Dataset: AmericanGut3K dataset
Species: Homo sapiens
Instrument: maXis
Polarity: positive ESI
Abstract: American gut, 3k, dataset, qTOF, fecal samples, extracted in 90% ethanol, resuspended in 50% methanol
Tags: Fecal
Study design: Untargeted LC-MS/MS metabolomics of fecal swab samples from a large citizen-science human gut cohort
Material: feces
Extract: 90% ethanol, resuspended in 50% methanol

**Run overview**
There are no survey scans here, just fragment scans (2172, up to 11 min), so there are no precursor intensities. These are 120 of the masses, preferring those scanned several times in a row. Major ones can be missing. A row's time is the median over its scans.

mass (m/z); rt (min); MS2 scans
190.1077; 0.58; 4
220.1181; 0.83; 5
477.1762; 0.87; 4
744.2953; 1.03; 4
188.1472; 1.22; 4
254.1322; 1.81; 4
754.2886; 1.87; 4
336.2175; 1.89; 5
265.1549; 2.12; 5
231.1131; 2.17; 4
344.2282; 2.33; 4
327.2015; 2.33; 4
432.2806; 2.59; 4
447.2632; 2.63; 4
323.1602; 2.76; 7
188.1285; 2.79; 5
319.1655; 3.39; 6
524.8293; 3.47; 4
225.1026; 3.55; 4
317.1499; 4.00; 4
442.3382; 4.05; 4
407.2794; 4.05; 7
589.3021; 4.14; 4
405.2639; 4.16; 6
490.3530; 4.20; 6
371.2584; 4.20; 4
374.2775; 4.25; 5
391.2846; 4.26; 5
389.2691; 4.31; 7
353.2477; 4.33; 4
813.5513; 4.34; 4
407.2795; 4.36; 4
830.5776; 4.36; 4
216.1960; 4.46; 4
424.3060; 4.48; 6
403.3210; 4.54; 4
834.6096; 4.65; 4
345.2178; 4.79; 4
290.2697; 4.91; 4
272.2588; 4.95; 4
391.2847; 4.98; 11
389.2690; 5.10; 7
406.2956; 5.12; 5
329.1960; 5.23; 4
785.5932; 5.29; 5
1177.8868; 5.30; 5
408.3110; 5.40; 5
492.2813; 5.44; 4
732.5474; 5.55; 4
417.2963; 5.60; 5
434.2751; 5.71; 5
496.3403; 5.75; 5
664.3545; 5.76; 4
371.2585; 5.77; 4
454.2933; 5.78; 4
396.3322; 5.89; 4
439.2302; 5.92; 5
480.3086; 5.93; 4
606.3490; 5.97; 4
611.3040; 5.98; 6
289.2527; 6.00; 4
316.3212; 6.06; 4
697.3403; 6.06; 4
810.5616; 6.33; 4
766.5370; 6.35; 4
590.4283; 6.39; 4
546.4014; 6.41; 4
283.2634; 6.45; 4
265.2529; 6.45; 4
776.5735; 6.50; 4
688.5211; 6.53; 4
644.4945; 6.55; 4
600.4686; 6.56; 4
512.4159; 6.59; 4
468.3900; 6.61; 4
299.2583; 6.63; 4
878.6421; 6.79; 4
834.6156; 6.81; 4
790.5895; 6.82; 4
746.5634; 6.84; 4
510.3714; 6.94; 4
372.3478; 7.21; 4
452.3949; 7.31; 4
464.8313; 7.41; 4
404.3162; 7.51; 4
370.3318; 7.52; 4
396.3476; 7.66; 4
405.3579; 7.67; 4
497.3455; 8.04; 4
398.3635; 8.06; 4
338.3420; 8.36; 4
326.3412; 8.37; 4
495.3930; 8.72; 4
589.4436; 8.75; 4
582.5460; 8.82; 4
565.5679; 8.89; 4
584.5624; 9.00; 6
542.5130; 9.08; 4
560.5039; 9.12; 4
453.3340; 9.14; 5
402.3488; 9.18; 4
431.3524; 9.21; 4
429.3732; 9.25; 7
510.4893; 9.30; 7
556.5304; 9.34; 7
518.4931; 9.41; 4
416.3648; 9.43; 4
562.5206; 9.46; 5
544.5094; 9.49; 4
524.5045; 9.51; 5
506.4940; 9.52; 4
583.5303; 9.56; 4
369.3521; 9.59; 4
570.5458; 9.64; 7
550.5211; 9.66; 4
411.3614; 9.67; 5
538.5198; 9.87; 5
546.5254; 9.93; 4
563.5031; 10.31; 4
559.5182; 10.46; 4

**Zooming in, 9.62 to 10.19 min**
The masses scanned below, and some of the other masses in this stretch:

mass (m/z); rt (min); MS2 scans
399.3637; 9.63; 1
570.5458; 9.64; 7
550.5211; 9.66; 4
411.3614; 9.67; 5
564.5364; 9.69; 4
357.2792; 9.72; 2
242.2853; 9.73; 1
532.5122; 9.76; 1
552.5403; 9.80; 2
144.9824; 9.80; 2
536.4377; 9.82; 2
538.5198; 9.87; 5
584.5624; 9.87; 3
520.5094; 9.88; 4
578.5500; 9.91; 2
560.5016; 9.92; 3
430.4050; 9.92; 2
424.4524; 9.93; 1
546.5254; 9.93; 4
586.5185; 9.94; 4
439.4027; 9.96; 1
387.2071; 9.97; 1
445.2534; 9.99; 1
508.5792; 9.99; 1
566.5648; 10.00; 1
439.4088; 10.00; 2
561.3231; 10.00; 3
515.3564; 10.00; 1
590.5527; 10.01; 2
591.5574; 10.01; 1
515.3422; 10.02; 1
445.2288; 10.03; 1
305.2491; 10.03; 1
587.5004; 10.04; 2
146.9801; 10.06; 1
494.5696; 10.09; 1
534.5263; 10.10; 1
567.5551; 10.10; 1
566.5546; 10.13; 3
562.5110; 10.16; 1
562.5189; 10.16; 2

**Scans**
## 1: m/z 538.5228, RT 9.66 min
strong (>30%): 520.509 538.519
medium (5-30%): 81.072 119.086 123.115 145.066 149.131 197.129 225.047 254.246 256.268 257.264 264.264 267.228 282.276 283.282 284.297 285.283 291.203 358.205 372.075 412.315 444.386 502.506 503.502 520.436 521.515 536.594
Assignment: By mass alone: 119.086 C9H11+.

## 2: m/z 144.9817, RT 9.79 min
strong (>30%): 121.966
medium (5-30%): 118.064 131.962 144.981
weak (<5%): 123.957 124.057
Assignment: Best ion formula, uncertain: C2H7ClO3P+. Much of the strong signal is not assigned to this ion.

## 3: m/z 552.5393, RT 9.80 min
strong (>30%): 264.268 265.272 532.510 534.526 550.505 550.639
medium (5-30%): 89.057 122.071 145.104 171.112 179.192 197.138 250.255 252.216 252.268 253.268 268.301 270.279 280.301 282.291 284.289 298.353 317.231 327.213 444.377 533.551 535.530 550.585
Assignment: Unassigned.

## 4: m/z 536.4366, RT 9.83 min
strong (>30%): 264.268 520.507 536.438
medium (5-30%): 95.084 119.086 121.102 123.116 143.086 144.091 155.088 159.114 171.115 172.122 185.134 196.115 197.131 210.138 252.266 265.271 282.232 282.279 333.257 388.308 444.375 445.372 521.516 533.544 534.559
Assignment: By mass alone: 143.086 C11H11+, 119.086 C9H11+.

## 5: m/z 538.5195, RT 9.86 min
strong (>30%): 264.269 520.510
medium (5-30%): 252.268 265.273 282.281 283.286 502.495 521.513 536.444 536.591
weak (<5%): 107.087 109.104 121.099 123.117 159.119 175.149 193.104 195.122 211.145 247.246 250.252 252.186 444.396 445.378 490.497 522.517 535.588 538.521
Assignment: Level 3: Cer 18:1;O2/16:0 | C34H67NO3 | [M+H]+. Double-bond positions are not determined.
Annotated peaks:
  538.521: C34H68NO3+ precursor
  520.510: C34H66NO2+
  264.269: C18H34N+
  252.268: C17H34N+

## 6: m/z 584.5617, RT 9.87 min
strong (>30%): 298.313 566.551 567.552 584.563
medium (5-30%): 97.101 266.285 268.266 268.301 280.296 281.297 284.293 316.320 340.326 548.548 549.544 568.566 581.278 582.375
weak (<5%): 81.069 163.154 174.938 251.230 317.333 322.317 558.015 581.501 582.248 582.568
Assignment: Ion formula C36H74NO4+; adduct and structure open. A better scan would help confirm this.

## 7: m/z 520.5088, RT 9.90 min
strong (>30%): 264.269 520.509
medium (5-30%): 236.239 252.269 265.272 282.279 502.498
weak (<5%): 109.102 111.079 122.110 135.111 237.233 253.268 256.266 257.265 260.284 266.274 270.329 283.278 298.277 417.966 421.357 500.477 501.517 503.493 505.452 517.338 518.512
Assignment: Appears at about the same time as scan 5, and together they fit one molecule, C34H67NO3, as [M+H]+ there and [M+H-H2O]+ here. The ion is then C34H66NO2+.
Annotated peaks:
  520.509: C34H66NO2+ precursor
  502.498: C34H64NO+
  282.279: C18H36NO+
  264.269: C18H34N+
  252.269: C17H34N+

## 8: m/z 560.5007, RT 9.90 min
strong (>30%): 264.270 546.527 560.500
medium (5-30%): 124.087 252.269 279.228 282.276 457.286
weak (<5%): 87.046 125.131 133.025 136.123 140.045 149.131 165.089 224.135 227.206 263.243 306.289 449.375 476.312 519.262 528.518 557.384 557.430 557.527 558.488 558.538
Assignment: Elutes with scan 5, and together they fit one molecule, C34H67NO3, as [M+H]+ there and [M+Na]+ here. So this ion is probably C34H67NNaO3+.

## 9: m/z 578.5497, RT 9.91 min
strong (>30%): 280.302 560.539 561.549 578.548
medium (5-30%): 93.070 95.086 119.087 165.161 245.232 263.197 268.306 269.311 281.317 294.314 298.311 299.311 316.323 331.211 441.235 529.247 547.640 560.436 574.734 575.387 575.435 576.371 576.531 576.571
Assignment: Best ion formula, uncertain: C37H72NO3+.

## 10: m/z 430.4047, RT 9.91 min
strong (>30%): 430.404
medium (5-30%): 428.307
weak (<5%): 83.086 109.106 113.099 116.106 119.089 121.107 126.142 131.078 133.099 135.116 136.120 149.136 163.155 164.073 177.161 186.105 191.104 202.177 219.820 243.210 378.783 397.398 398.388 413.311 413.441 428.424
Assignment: Best ion formula, uncertain: C29H52NO+. A better scan would help confirm this.

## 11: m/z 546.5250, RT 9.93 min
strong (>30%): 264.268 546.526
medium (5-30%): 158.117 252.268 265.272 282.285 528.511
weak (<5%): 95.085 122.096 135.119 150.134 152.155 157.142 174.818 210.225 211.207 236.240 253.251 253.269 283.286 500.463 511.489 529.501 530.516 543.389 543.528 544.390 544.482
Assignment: Ion formula C36H68NO2+; adduct and structure open. Confidence 0.98. Class: Sphingolipids. A better scan would help confirm this.
Annotated peaks:
  546.526: C36H68NO2+ precursor
  264.268: C18H34N+
  252.268: C17H34N+
  158.117: C8H16NO2+

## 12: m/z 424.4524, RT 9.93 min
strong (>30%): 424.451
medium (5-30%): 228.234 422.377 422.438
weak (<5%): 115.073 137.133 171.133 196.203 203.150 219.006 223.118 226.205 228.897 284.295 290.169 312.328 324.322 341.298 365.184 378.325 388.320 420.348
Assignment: Best ion formula, uncertain: C28H58NO+. A better scan would help confirm this.

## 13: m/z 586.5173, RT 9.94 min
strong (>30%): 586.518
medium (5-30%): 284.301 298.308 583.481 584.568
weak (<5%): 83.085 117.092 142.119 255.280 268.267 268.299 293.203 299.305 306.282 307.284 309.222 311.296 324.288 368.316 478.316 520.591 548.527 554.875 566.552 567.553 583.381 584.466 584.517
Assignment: Best ion formula, uncertain: C38H68NO3+. A better scan would help confirm this.

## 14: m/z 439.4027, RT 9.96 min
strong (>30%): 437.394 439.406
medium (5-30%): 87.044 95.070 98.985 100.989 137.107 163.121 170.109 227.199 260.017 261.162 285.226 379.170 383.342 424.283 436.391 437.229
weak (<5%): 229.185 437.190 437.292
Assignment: By mass alone: 137.107 C8H13N2+, 87.044 C4H7O2+.

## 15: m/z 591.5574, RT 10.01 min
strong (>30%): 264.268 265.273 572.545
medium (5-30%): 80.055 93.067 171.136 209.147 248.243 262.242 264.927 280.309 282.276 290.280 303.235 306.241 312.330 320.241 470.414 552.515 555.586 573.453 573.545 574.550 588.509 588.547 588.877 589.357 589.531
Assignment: Best ion formula, uncertain: C36H71N4O2+. Much of the strong signal is not assigned to this ion.

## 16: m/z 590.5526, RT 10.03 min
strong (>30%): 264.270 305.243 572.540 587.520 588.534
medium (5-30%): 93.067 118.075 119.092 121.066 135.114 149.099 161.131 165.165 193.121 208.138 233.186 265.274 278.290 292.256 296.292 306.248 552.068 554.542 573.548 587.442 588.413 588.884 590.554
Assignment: Best ion formula, uncertain: C38H72NO3+. A better scan would help confirm this.

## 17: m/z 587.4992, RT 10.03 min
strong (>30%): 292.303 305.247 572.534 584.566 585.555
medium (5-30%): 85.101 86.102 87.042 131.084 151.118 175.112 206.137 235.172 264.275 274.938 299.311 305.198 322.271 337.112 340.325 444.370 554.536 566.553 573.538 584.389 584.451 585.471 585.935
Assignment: Best ion formula, uncertain: C36H68NaO4+. A better scan would help confirm this.

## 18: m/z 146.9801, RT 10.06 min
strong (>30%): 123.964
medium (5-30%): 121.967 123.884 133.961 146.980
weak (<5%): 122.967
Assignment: Likely inorganic or metal-containing ion. Confidence 0.80.

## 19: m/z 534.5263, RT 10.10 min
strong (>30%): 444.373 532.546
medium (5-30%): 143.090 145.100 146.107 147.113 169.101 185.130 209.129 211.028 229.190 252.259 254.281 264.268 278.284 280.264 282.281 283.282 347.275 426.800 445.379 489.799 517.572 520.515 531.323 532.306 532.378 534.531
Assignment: Best ion formula, uncertain: C35H68NO2+. A better scan would help confirm this. Much of the strong signal is not assigned to this ion.

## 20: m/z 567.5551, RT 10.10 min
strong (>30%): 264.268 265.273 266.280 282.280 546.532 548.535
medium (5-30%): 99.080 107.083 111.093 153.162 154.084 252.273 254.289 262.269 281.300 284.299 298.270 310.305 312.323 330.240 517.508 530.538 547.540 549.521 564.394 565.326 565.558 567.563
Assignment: Best ion formula, uncertain: C36H72NO3+. What was isolated is the M+1 isotope of that ion.

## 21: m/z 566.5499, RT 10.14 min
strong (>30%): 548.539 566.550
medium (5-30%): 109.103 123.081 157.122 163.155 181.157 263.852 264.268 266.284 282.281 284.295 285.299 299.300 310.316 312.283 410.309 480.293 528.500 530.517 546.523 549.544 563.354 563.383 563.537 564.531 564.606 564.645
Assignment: The fragments point to ceramide: Cer 18:1;O2/18:0, C36H71NO3, [M+H]+.
Annotated peaks:
  566.550: C36H72NO3+ precursor
  548.539: C36H70NO2+
  284.295: C18H38NO+
  266.284: C18H36N+
  264.268: C18H34N+
  157.122: C9H17O2+
  123.081: C8H11O+

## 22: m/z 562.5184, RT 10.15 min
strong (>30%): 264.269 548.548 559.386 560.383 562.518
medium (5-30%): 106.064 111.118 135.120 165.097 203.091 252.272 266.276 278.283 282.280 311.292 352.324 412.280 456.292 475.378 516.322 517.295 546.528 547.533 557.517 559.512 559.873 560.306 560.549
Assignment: Cer 18:1;O2/18:2, C36H67NO3, [M+H]+; ceramide by its class-specific fragments.
Annotated peaks:
  562.518: C36H68NO3+ precursor
  282.280: C18H36NO+
  264.269: C18H34N+
  111.118: C8H15+

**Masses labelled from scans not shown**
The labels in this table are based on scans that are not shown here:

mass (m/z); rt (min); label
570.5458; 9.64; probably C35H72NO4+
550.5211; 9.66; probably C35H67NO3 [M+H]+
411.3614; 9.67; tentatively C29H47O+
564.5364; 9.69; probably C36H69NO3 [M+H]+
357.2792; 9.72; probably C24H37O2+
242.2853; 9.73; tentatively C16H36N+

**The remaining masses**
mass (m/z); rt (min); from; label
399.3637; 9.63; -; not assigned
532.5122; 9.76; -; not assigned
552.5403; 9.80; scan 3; not assigned
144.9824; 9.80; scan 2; tentatively C2H7ClO3P+ (the spectrum may be mixed)
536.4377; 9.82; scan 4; not assigned
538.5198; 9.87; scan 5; Cer 18:1;O2/16:0, C34H67NO3 [M+H]+
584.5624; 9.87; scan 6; probably C36H74NO4+
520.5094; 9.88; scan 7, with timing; probably [M+H-H2O]+ of the molecule that gives 538.5198 (Cer 18:1;O2/16:0)
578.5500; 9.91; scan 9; tentatively C37H72NO3+
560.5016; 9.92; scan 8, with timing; probably [M+Na]+ of the molecule that gives 538.5198 (Cer 18:1;O2/16:0)
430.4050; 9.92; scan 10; tentatively C29H52NO+
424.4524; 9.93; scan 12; tentatively C28H58NO+
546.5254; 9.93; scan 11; probably C36H68NO2+
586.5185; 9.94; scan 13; tentatively C38H68NO3+
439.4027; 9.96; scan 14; not assigned
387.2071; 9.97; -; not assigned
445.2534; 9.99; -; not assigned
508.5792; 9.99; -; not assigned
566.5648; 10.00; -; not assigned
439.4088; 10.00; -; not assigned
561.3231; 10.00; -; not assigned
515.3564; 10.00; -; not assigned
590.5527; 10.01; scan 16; tentatively C38H72NO3+
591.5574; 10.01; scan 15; tentatively C36H71N4O2+ (the spectrum may be mixed)
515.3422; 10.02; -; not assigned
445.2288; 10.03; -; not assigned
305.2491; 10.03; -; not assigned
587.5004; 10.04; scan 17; tentatively C36H68NaO4+
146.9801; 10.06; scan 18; probably an inorganic or metal-containing ion
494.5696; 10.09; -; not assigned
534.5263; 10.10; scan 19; tentatively C35H68NO2+ (the spectrum may be mixed)
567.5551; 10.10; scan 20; perhaps an isotope peak of C36H72NO3+
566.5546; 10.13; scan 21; Cer 18:1;O2/18:0, C36H71NO3 [M+H]+
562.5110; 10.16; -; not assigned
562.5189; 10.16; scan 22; Cer 18:1;O2/18:2, C36H67NO3 [M+H]+

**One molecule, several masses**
- At 9.87 min, 3 masses probably come from one molecule, Cer 18:1;O2/16:0 (C34H67NO3): 538.5198 [M+H]+, 560.5016 [M+Na]+ and 520.5094 [M+H-H2O]+.